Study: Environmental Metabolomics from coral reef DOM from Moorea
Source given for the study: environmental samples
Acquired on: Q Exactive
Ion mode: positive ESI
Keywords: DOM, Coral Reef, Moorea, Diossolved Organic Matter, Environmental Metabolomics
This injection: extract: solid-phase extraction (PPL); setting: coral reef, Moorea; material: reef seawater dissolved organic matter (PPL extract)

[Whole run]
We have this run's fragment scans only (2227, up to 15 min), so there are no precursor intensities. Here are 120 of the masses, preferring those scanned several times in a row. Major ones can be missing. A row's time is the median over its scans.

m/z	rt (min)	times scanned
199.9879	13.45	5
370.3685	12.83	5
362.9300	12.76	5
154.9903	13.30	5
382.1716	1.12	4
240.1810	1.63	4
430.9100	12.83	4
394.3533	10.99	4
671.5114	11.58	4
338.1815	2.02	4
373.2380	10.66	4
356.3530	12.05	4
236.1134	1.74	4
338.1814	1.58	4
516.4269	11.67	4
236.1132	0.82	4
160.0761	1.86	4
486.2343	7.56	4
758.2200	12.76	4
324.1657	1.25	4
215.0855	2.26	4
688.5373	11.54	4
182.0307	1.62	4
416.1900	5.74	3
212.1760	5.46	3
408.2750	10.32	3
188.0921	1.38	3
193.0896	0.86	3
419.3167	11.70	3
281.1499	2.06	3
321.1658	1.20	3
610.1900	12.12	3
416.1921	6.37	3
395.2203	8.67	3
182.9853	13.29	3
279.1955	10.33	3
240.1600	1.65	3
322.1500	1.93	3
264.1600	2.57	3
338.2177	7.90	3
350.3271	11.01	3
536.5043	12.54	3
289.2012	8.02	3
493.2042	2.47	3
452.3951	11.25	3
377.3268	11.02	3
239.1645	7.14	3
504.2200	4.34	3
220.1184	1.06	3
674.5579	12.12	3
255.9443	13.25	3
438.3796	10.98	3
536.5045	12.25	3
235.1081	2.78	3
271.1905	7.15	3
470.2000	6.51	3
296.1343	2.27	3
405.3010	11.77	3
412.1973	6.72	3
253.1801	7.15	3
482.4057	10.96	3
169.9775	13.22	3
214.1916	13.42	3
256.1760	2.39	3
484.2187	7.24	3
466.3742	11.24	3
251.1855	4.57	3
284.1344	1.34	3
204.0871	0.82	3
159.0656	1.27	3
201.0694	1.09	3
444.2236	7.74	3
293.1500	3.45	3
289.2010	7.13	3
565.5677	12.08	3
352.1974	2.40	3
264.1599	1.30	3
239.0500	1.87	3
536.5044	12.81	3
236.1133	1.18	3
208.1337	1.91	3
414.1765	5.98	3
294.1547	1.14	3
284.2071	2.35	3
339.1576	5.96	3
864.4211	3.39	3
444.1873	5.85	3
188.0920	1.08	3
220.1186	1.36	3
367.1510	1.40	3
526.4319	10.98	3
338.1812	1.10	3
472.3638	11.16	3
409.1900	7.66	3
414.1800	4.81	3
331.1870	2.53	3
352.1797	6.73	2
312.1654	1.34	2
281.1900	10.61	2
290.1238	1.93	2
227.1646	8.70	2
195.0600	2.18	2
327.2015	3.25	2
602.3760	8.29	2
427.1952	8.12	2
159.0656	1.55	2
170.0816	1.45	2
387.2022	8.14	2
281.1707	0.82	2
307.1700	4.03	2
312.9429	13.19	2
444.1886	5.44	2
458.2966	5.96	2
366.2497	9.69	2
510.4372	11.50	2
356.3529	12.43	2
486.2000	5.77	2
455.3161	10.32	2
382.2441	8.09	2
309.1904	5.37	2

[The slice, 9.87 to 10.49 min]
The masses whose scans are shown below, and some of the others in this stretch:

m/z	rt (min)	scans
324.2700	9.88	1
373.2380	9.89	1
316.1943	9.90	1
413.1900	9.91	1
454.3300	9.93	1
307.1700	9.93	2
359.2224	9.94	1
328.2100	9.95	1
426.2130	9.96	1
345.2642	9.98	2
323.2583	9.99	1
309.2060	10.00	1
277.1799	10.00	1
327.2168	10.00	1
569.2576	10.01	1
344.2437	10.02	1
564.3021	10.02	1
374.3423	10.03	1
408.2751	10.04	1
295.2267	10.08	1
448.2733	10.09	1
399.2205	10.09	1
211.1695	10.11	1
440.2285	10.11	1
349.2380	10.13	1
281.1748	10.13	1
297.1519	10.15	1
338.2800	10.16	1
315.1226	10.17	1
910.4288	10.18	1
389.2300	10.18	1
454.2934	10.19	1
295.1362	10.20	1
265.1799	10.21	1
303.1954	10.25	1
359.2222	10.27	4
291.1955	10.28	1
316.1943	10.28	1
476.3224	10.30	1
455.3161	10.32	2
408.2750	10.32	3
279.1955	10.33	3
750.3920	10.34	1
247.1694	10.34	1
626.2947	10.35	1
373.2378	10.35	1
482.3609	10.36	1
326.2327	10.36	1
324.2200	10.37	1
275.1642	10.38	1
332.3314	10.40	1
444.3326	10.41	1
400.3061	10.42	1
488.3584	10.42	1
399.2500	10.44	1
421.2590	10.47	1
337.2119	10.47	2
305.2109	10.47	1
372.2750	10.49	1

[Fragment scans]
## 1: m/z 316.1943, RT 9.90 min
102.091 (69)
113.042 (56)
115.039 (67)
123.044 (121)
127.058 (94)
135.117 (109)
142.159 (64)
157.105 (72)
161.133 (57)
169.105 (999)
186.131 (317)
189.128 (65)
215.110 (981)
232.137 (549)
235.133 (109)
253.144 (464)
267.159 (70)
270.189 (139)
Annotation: Ion C16H30NO3S+, likely [M+H]+ of C16H29NO3S; structure open. Estimated probability 0.82.
Assigned peaks:
  270.189 C15H28NOS+ (CH2O2 lost)
  232.137 C11H22NO2S+ (C5H8O lost)
  215.110 C11H19O2S+ (C5H11NO lost)
  189.128 C13H17O+
  186.131 C10H20NS+ (C6H10O3 lost)
  169.105 C10H17S+ (C6H13NO3 lost)
  161.133 C12H17+
  157.105 C9H17S+ (C7H13NO3 lost)
  142.159 C9H20N+ (C7H10O3S lost)
  135.117 C10H15+ (C6H15NO3S lost)
  127.058 C7H11S+ (C9H19NO3 lost)
  123.044 C7H7O2+
  115.039 C5H7O3+
  113.042 C6H9S+
  102.091 C5H12NO+

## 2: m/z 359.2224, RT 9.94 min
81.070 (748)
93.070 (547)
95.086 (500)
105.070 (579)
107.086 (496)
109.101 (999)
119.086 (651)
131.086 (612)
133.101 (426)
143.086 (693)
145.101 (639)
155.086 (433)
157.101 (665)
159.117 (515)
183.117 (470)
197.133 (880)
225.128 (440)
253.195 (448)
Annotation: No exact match. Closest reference: Iloprost, CC#CCC(C)C(O)C=CC1C(O)CC2CC(=CCCCC(=O)O)CC21 ([M+H-H2O]+ 343.2268), shifted by +15.9949 (+O). That gives C22H31O4+. Likely change: an extra oxygen (hydroxylated or oxidized form). Treat the relationship as a lead only.
Assigned peaks:
  225.128 C16H17O+ (C6H14O3 lost)
  197.133 C15H17+ (C7H14O4 lost)
  183.117 C14H15+ (C8H16O4 lost)
  159.117 C12H15+
  157.101 C12H13+
  155.086 C12H11+
  145.101 C11H13+
  143.086 C11H11+
  133.101 C10H13+
  131.086 C10H11+
  119.086 C9H11+
  109.101 C8H13+
  107.086 C8H11+
  105.070 C8H9+
  95.086 C7H11+
  93.070 C7H9+
  81.070 C6H9+

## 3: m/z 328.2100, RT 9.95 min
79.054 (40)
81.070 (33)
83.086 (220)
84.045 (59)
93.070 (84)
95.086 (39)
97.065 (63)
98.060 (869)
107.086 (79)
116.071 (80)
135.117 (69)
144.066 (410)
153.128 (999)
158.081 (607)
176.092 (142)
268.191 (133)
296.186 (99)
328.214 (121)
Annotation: Formula candidates: C15H31NNaO5+, score 0.15. Small ions: 144.066 C6H10NO3+, 135.117 C10H15+, 116.071 C5H10NO2+, 107.086 C8H11+, 98.060 C5H8NO+, 97.065 C6H9O+, 93.070 C7H9+, 84.045 C4H6NO+, 83.086 C6H11+.

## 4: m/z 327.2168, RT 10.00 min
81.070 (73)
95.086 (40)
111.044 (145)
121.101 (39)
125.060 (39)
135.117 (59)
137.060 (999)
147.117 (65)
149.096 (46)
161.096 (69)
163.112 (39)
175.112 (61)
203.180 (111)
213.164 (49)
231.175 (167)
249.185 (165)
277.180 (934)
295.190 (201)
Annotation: Ion C18H31O5+, likely [M+H]+ of C18H30O5; structure open. Estimated probability 0.97.
Assigned peaks:
  295.190 C17H27O4+ (CH4O lost)
  277.180 C17H25O3+
  249.185 C16H25O2+ (C2H6O3 lost)
  231.175 C16H23O+
  213.164 C16H21+
  203.180 C15H23+ (C3H8O5 lost)
  175.112 C12H15O+
  161.096 C11H13O+
  149.096 C10H13O+ (C8H18O4 lost)
  147.117 C11H15+ (C7H16O5 lost)
  137.060 C8H9O2+ (C10H22O3 lost)
  135.117 C10H15+ (C8H16O5 lost)
  111.044 C6H7O2+
  95.086 C7H11+
  81.070 C6H9+
Candidates for C18H30O5 [M+H]+, with the chance of each:
  11-(2-methoxy-3,4-dimethyl-5-oxofuran-2-yl)undecanoic acid, COC1(CCCCCCCCCCC(=O)O)OC(=O)C(C)=C1C (0.41)
  COC(=O)CCCCCCCCCCC1(O)OC(=O)C(C)=C1C (0.11)
  something else (0.48)

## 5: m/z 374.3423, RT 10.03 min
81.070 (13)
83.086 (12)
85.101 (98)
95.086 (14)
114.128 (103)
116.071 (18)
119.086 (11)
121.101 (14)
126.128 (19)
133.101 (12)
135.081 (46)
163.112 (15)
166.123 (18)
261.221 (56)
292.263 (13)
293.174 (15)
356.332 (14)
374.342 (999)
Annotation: Ion C25H44NO+, likely [M+H]+ of C25H43NO; structure open. Estimated probability 0.84.
Assigned peaks:
  374.342 C25H44NO+ (precursor)
  356.332 C25H42N+ (H2O lost)
  292.263 C19H34NO+ (C6H10 lost)
  261.221 C18H29O+ (C7H15N lost)
  166.123 C10H16NO+
  163.112 C11H15O+
  135.081 C9H11O+
  133.101 C10H13+
  126.128 C8H16N+
  121.101 C9H13+
  119.086 C9H11+
  114.128 C7H16N+
  95.086 C7H11+
  85.101 C6H13+
  83.086 C6H11+
  81.070 C6H9+

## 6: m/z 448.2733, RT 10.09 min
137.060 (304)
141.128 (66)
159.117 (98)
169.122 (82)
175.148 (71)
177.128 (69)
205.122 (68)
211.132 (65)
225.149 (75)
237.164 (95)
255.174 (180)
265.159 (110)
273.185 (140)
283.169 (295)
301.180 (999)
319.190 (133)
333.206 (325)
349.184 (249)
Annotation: Small ions: 169.122 C10H17O2+, 159.117 C12H15+, 141.128 C9H17O+, 137.060 C8H9O2+.

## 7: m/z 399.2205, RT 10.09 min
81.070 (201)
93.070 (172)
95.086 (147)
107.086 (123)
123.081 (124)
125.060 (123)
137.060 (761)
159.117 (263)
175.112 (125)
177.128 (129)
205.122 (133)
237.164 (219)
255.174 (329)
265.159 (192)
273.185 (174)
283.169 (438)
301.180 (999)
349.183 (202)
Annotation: Formula candidates: C21H35O5S+, score 0.87. Assuming C21H35O5S+: assigned ions: 349.183 C20H29O3S+, 301.180 C19H25O3+, 283.169 C19H23O2+, 273.185 C18H25O2+, 265.159 C19H21O+, 255.174 C18H23O+, 237.164 C18H21+, 205.122 C13H17O2+, 177.128 C12H17O+, 175.112 C12H15O+, 159.117 C12H15+, 137.060 C8H9O2+, 125.060 C7H9O2+, 123.081 C8H11O+, 107.086 C8H11+, 95.086 C7H11+, 93.070 C7H9+, 81.070 C6H9+.

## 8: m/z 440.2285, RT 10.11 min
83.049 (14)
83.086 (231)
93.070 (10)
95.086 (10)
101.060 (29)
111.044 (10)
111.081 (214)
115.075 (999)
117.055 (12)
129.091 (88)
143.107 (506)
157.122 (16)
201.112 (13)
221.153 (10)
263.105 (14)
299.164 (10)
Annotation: Ion formula probably C22H34NO8+. This ion alone may not settle the call. Estimated probability 0.69.
Assigned peaks:
  143.107 C8H15O2+
  129.091 C7H13O2+
  115.075 C6H11O2+
  111.081 C7H11O+
  83.086 C6H11+

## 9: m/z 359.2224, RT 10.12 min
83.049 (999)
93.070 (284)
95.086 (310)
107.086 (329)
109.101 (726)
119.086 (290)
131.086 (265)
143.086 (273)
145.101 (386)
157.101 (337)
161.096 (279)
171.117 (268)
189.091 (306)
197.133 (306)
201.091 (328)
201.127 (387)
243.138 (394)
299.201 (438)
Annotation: The ion is C22H31O4+. Estimated probability 1.00.
Assigned peaks:
  299.201 C20H27O2+ (C2H4O2 lost)
  243.138 C16H19O2+ (C6H12O2 lost)
  201.127 C14H17O+ (C8H14O3 lost)
  201.091 C13H13O2+ (C9H18O2 lost)
  197.133 C15H17+ (C7H14O4 lost)
  189.091 C12H13O2+ (C10H18O2 lost)
  171.117 C13H15+ (C9H16O4 lost)
  161.096 C11H13O+ (C11H18O3 lost)
  157.101 C12H13+
  145.101 C11H13+
  143.086 C11H11+
  131.086 C10H11+
  119.086 C9H11+
  109.101 C8H13+
  107.086 C8H11+
  95.086 C7H11+
  93.070 C7H9+
  83.049 C5H7O+

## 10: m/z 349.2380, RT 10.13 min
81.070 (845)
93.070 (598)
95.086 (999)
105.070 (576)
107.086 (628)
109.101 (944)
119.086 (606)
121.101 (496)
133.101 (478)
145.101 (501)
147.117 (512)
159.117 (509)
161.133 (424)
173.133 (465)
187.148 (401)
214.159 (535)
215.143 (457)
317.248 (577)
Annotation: The ion is C21H33O4+. Estimated probability 0.99.
Assigned peaks:
  215.143 C15H19O+ (C6H14O3 lost)
  187.148 C14H19+ (C7H14O4 lost)
  173.133 C13H17+ (C8H16O4 lost)
  161.133 C12H17+ (C9H16O4 lost)
  159.117 C12H15+ (C9H18O4 lost)
  147.117 C11H15+
  145.101 C11H13+
  133.101 C10H13+
  121.101 C9H13+
  119.086 C9H11+
  109.101 C8H13+
  107.086 C8H11+
  105.070 C8H9+
  95.086 C7H11+
  93.070 C7H9+
  81.070 C6H9+

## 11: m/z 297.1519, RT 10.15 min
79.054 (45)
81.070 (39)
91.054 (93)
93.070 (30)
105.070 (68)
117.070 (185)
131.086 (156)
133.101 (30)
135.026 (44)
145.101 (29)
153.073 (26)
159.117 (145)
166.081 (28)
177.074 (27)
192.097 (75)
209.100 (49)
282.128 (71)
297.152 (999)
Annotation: Ion formula probably C16H25O3S+. Estimated probability 0.57.
Assigned peaks:
  297.152 C16H25O3S+ (precursor)
  282.128 C15H22O3S+•
  209.100 C12H17OS+ (C4H8O2 lost)
  192.097 C12H16S+•
  177.074 C11H13S+ (C5H12O3 lost)
  166.081 C10H14S+•
  159.117 C12H15+ (C4H10O3S lost)
  153.073 C9H13S+ (C7H12O3 lost)
  145.101 C11H13+ (C5H12O3S lost)
  135.026 C8H7S+ (C8H18O3 lost)
  133.101 C10H13+ (C6H12O3S lost)
  131.086 C10H11+ (C6H14O3S lost)
  117.070 C9H9+ (C7H16O3S lost)
  105.070 C8H9+ (C8H16O3S lost)
  93.070 C7H9+
  91.054 C7H7+
  81.070 C6H9+
  79.054 C6H7+

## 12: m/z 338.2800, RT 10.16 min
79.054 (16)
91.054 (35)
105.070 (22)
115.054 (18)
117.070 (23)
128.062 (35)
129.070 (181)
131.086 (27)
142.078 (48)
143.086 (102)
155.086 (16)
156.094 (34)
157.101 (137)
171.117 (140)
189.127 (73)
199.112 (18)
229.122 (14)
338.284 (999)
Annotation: Formula candidates: C19H36N3O2+, score 0.09. Small ions: 131.086 C10H11+, 129.070 C10H9+, 117.070 C9H9+, 115.054 C9H7+, 105.070 C8H9+, 91.054 C7H7+, 79.054 C6H7+. Often a marker: 91.054 (benzyl or tropylium); isomers are possible.

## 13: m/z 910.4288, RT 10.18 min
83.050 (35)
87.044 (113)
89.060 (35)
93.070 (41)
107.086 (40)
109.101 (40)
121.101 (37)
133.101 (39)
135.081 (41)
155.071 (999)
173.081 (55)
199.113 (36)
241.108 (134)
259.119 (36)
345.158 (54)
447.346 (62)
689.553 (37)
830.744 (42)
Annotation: Ion formula probably C41H68NO21+. Estimated probability 0.53.
Assigned peaks:
  447.346 C28H47O4+
  241.108 C12H17O5+
  173.081 C8H13O4+
  155.071 C8H11O3+
  135.081 C9H11O+
  107.086 C8H11+
  93.070 C7H9+
  87.044 C4H7O2+

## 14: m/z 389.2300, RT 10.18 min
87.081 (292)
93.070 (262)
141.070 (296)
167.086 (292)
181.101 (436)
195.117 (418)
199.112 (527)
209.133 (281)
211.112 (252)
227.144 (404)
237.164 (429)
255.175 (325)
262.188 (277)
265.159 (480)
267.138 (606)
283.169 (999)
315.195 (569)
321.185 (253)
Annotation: Ion formula probably C21H34NaO5+. This scan alone may not settle the call. Estimated probability 0.74.
Assigned peaks:
  315.195 C20H27O3+
  283.169 C19H23O2+
  265.159 C19H21O+
  255.175 C18H23O+
  237.164 C18H21+
  211.112 C15H15O+
  209.133 C16H17+
  199.112 C14H15O+
  195.117 C15H15+
  181.101 C14H13+
  167.086 C13H11+
  141.070 C11H9+
  93.070 C7H9+
  87.081 C5H11O+

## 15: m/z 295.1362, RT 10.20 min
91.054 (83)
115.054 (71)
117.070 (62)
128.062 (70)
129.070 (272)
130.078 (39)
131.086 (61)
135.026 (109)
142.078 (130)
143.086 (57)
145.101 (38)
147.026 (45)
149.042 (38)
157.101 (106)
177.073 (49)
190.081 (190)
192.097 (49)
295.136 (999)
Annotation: Formula candidates: C16H23O3S+, score 0.71. Assuming C16H23O3S+: peaks explained: 177.073 C11H13S+, 157.101 C12H13+, 149.042 C9H9S+, 147.026 C9H7S+, 145.101 C11H13+, 143.086 C11H11+, 135.026 C8H7S+, 131.086 C10H11+, 129.070 C10H9+, 117.070 C9H9+, 115.054 C9H7+, 91.054 C7H7+.

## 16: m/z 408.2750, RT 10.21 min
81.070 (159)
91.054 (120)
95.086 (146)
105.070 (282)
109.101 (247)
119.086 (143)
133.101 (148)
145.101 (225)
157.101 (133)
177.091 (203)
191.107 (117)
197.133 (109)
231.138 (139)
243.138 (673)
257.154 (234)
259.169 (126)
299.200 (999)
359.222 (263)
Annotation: Ion C23H38NO5+, likely [M+NH4]+ of C23H34O5; structure open. Estimated probability 1.00.
Assigned peaks:
  359.222 C22H31O4+
  299.200 C20H27O2+
  259.169 C17H23O2+ (C6H15NO3 lost)
  231.138 C15H19O2+ (C8H19NO3 lost)
  197.133 C15H17+
  191.107 C12H15O2+
  177.091 C11H13O2+
  157.101 C12H13+
  145.101 C11H13+
  133.101 C10H13+
  119.086 C9H11+
  109.101 C8H13+
  105.070 C8H9+
  95.086 C7H11+
  91.054 C7H7+
  81.070 C6H9+

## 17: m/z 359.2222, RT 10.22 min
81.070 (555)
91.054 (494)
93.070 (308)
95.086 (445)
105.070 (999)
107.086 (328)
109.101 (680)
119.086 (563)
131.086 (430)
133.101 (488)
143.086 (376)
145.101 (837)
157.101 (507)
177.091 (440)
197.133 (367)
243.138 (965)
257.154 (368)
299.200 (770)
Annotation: The ion is C22H31O4+. Estimated probability 1.00.
Assigned peaks:
  299.200 C20H27O2+ (C2H4O2 lost)
  257.154 C17H21O2+ (C5H10O2 lost)
  243.138 C16H19O2+ (C6H12O2 lost)
  197.133 C15H17+ (C7H14O4 lost)
  177.091 C11H13O2+ (C11H18O2 lost)
  157.101 C12H13+
  145.101 C11H13+
  143.086 C11H11+
  133.101 C10H13+
  131.086 C10H11+
  119.086 C9H11+
  109.101 C8H13+
  107.086 C8H11+
  105.070 C8H9+
  95.086 C7H11+
  93.070 C7H9+
  91.054 C7H7+
  81.070 C6H9+

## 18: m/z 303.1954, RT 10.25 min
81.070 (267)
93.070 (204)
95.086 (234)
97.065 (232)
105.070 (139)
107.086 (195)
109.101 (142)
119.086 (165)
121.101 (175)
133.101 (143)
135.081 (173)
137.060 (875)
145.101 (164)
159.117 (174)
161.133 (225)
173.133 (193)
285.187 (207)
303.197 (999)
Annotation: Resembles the [M+H]+ spectrum of nandrolone (CC12CCC3C4=C(CCC3C1CCC2O)CC(=O)CC4, m/z 275.2006); the precursor differs by +CO. Ion C19H27O3+, neutral C19H26O3. Treat the relationship as a lead only.
Assigned peaks:
  303.197 C19H27O3+ (precursor)
  161.133 C12H17+ (C7H10O3 lost)
  159.117 C12H15+ (C7H12O3 lost)
  145.101 C11H13+ (C8H14O3 lost)
  137.060 C8H9O2+ (C11H18O lost)
  135.081 C9H11O+ (C10H16O2 lost)
  133.101 C10H13+ (C9H14O3 lost)
  121.101 C9H13+ (C10H14O3 lost)
  119.086 C9H11+ (C10H16O3 lost)
  109.101 C8H13+ (C11H14O3 lost)
  107.086 C8H11+ (C11H16O3 lost)
  105.070 C8H9+ (C11H18O3 lost)
  97.065 C6H9O+
  95.086 C7H11+
  93.070 C7H9+
  81.070 C6H9+

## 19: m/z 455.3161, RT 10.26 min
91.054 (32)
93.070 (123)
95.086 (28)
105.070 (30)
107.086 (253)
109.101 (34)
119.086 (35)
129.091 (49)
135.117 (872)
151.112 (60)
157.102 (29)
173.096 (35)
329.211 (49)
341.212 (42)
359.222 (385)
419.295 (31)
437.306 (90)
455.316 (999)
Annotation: The ion is C29H43O4+. Estimated probability 1.00.
Assigned peaks:
  455.316 C29H43O4+ (precursor)
  437.306 C29H41O3+ (H2O lost)
  359.222 C22H31O4+ (C7H12 lost)
  341.212 C22H29O3+ (C7H14O lost)
  329.211 C21H29O3+ (C8H14O lost)
  173.096 C12H13O+
  151.112 C10H15O+
  135.117 C10H15+
  129.091 C7H13O2+
  119.086 C9H11+
  107.086 C8H11+
  93.070 C7H9+

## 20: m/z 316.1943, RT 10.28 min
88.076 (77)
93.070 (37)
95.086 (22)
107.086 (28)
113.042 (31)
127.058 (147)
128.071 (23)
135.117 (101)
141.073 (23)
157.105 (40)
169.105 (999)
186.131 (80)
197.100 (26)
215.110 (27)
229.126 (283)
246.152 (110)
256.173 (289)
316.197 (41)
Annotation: Ion C16H30NO3S+, likely [M+H]+ of C16H29NO3S; structure open. Estimated probability 0.89.
Assigned peaks:
  316.197 C16H30NO3S+ (precursor)
  256.173 C14H26NOS+ (C2H4O2 lost)
  246.152 C12H24NO2S+ (C4H6O lost)
  229.126 C12H21O2S+ (C4H9NO lost)
  186.131 C10H20NS+ (C6H10O3 lost)
  169.105 C10H17S+ (C6H13NO3 lost)
  157.105 C9H17S+ (C7H13NO3 lost)
  135.117 C10H15+ (C6H15NO3S lost)
  127.058 C7H11S+ (C9H19NO3 lost)
  88.076 C4H10NO+

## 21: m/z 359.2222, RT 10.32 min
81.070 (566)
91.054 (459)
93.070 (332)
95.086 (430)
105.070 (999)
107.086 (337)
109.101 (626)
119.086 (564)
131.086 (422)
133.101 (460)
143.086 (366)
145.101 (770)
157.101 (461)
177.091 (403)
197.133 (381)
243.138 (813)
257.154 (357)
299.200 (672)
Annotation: The ion is C22H31O4+. Estimated probability 1.00.
Assigned peaks:
  299.200 C20H27O2+ (C2H4O2 lost)
  257.154 C17H21O2+ (C5H10O2 lost)
  243.138 C16H19O2+ (C6H12O2 lost)
  197.133 C15H17+ (C7H14O4 lost)
  177.091 C11H13O2+ (C11H18O2 lost)
  157.101 C12H13+
  145.101 C11H13+
  143.086 C11H11+
  133.101 C10H13+
  131.086 C10H11+
  119.086 C9H11+
  109.101 C8H13+
  107.086 C8H11+
  105.070 C8H9+
  95.086 C7H11+
  93.070 C7H9+
  91.054 C7H7+
  81.070 C6H9+

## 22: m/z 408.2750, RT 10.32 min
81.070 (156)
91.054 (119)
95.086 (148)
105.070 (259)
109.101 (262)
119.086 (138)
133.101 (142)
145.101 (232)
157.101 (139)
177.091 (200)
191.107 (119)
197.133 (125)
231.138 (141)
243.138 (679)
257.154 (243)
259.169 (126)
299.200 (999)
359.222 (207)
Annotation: Ion C23H38NO5+, likely [M+NH4]+ of C23H34O5; structure open. Estimated probability 1.00.
Assigned peaks:
  359.222 C22H31O4+
  299.200 C20H27O2+
  259.169 C17H23O2+ (C6H15NO3 lost)
  231.138 C15H19O2+ (C8H19NO3 lost)
  197.133 C15H17+
  191.107 C12H15O2+
  177.091 C11H13O2+
  157.101 C12H13+
  145.101 C11H13+
  133.101 C10H13+
  119.086 C9H11+
  109.101 C8H13+
  105.070 C8H9+
  95.086 C7H11+
  91.054 C7H7+
  81.070 C6H9+

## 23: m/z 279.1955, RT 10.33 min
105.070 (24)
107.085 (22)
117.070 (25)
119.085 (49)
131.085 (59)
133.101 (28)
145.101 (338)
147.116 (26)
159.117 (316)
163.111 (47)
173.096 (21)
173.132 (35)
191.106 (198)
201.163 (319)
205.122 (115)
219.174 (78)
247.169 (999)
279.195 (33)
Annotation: The ion is C17H27O3+. Estimated probability 1.00.
Assigned peaks:
  279.195 C17H27O3+ (precursor)
  247.169 C16H23O2+ (CH4O lost)
  219.174 C15H23O+ (C2H4O2 lost)
  205.122 C13H17O2+ (C4H10O lost)
  201.163 C15H21+ (C2H6O3 lost)
  191.106 C12H15O2+ (C5H12O lost)
  163.111 C11H15O+ (C6H12O2 lost)
  159.117 C12H15+ (C5H12O3 lost)
  145.101 C11H13+ (C6H14O3 lost)
  131.085 C10H11+ (C7H16O3 lost)
  119.085 C9H11+ (C8H16O3 lost)

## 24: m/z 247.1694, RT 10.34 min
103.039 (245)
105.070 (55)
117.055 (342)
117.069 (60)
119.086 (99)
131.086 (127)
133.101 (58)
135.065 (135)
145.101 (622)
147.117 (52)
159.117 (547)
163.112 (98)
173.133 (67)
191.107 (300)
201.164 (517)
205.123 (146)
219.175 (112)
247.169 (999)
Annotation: The ion is C16H23O2+. Estimated probability 1.00.
Assigned peaks:
  247.169 C16H23O2+ (precursor)
  219.175 C15H23O+ (CO lost)
  205.123 C13H17O2+ (C3H6 lost)
  201.164 C15H21+ (CH2O2 lost)
  191.107 C12H15O2+ (C4H8 lost)
  173.133 C13H17+ (C3H6O2 lost)
  163.112 C11H15O+ (C5H8O lost)
  159.117 C12H15+ (C4H8O2 lost)
  147.117 C11H15+ (C5H8O2 lost)
  145.101 C11H13+ (C5H10O2 lost)
  133.101 C10H13+ (C6H10O2 lost)
  131.086 C10H11+ (C6H12O2 lost)
  119.086 C9H11+ (C7H12O2 lost)
  117.069 C9H9+ (C7H14O2 lost)
  105.070 C8H9+ (C8H14O2 lost)

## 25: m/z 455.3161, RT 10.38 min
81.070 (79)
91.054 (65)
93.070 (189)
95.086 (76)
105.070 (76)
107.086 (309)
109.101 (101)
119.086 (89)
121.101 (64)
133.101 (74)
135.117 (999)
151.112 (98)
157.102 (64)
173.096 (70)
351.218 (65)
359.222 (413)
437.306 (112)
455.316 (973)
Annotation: The ion is C29H43O4+. Estimated probability 1.00.
Assigned peaks:
  455.316 C29H43O4+ (precursor)
  437.306 C29H41O3+ (H2O lost)
  359.222 C22H31O4+ (C7H12 lost)
  173.096 C12H13O+
  157.102 C12H13+
  151.112 C10H15O+
  135.117 C10H15+
  133.101 C10H13+
  121.101 C9H13+
  119.086 C9H11+
  109.101 C8H13+
  107.086 C8H11+
  105.070 C8H9+
  95.086 C7H11+
  93.070 C7H9+
  91.054 C7H7+
  81.070 C6H9+

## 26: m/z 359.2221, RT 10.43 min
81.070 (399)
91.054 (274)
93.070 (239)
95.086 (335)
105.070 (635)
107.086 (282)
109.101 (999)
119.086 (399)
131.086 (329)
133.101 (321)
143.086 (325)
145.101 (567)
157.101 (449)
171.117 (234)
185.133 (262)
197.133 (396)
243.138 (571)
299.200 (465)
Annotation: The ion is C22H31O4+. Estimated probability 1.00.
Assigned peaks:
  299.200 C20H27O2+ (C2H4O2 lost)
  243.138 C16H19O2+ (C6H12O2 lost)
  197.133 C15H17+ (C7H14O4 lost)
  185.133 C14H17+ (C8H14O4 lost)
  171.117 C13H15+ (C9H16O4 lost)
  157.101 C12H13+
  145.101 C11H13+
  143.086 C11H11+
  133.101 C10H13+
  131.086 C10H11+
  119.086 C9H11+
  109.101 C8H13+
  107.086 C8H11+
  105.070 C8H9+
  95.086 C7H11+
  93.070 C7H9+
  91.054 C7H7+
  81.070 C6H9+

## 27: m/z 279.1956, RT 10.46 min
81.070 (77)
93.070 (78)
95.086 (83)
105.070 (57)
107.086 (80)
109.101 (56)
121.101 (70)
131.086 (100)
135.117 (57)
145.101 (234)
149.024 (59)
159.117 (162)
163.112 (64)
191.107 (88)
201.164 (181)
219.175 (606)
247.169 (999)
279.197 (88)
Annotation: The ion is C17H27O3+. Estimated probability 1.00.
Assigned peaks:
  279.197 C17H27O3+ (precursor)
  247.169 C16H23O2+ (CH4O lost)
  219.175 C15H23O+ (C2H4O2 lost)
  201.164 C15H21+ (C2H6O3 lost)
  191.107 C12H15O2+ (C5H12O lost)
  163.112 C11H15O+ (C6H12O2 lost)
  159.117 C12H15+ (C5H12O3 lost)
  145.101 C11H13+ (C6H14O3 lost)
  135.117 C10H15+ (C7H12O3 lost)
  131.086 C10H11+ (C7H16O3 lost)
  121.101 C9H13+ (C8H14O3 lost)
  109.101 C8H13+ (C9H14O3 lost)
  107.086 C8H11+ (C9H16O3 lost)
  105.070 C8H9+ (C9H18O3 lost)
  95.086 C7H11+ (C10H16O3 lost)
  93.070 C7H9+ (C10H18O3 lost)
  81.070 C6H9+ (C11H18O3 lost)

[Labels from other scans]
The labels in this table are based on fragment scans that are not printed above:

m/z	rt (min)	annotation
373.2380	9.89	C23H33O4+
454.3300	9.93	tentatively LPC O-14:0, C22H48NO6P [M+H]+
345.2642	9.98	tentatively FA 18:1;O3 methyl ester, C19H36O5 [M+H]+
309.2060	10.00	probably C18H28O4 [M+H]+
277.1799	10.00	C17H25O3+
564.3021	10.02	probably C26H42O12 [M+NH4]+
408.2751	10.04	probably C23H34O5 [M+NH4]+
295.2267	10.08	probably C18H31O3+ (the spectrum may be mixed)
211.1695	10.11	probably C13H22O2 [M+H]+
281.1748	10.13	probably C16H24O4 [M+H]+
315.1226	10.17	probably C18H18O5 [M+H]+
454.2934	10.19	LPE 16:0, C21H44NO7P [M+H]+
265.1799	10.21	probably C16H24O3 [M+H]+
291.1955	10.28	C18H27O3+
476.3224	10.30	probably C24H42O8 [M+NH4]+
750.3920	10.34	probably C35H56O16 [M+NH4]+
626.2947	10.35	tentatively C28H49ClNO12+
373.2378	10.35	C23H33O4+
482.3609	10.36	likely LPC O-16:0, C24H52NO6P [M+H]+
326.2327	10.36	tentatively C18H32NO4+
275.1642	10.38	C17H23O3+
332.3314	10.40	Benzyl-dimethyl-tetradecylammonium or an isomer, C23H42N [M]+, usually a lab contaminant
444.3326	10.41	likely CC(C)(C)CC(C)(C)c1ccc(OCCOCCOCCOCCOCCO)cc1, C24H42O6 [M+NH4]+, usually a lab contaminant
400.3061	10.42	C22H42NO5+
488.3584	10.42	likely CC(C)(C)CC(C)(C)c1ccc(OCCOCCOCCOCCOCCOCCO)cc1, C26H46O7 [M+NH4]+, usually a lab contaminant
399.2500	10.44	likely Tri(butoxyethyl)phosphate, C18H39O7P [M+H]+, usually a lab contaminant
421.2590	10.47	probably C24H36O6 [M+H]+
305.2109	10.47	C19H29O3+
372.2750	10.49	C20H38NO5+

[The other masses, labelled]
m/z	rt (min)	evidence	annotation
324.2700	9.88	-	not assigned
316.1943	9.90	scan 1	probably C16H29NO3S [M+H]+
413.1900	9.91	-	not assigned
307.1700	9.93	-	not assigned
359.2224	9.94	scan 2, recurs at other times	C22H31O4+ (perhaps background, or a peak's tail)
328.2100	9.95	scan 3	not assigned
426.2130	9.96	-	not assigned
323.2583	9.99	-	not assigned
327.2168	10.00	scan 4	probably C18H30O5 [M+H]+
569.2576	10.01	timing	probably [M+Na]+ of the molecule that gives 564.3021 (C26H42O12)
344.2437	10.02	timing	probably [M+NH4]+ of the molecule that gives 327.2168 (C18H30O5)
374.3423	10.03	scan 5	probably C25H43NO [M+H]+
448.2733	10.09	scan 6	not assigned
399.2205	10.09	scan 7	not assigned
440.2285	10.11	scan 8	tentatively C22H34NO8+
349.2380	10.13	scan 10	C21H33O4+
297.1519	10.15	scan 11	tentatively C16H25O3S+
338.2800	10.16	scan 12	not assigned
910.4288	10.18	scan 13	tentatively C41H68NO21+
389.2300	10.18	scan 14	tentatively C21H34NaO5+
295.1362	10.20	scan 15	not assigned
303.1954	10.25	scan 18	probably C19H26O3 [M+H]+
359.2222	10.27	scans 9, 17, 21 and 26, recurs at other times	C22H31O4+ (perhaps background, or a peak's tail)
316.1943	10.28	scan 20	probably C16H29NO3S [M+H]+
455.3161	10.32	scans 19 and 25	C29H43O4+
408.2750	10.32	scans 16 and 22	probably C23H34O5 [M+NH4]+
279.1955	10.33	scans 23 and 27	C17H27O3+
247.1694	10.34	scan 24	C16H23O2+
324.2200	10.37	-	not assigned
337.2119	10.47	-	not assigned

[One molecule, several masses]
- At 10.00 min, 2 masses probably come from one molecule, C18H30O5: 327.2168 [M+H]+ and 344.2437 [M+NH4]+.
- At 10.02 min, 2 masses probably come from one molecule, C26H42O12: 564.3021 [M+NH4]+ and 569.2576 [M+Na]+.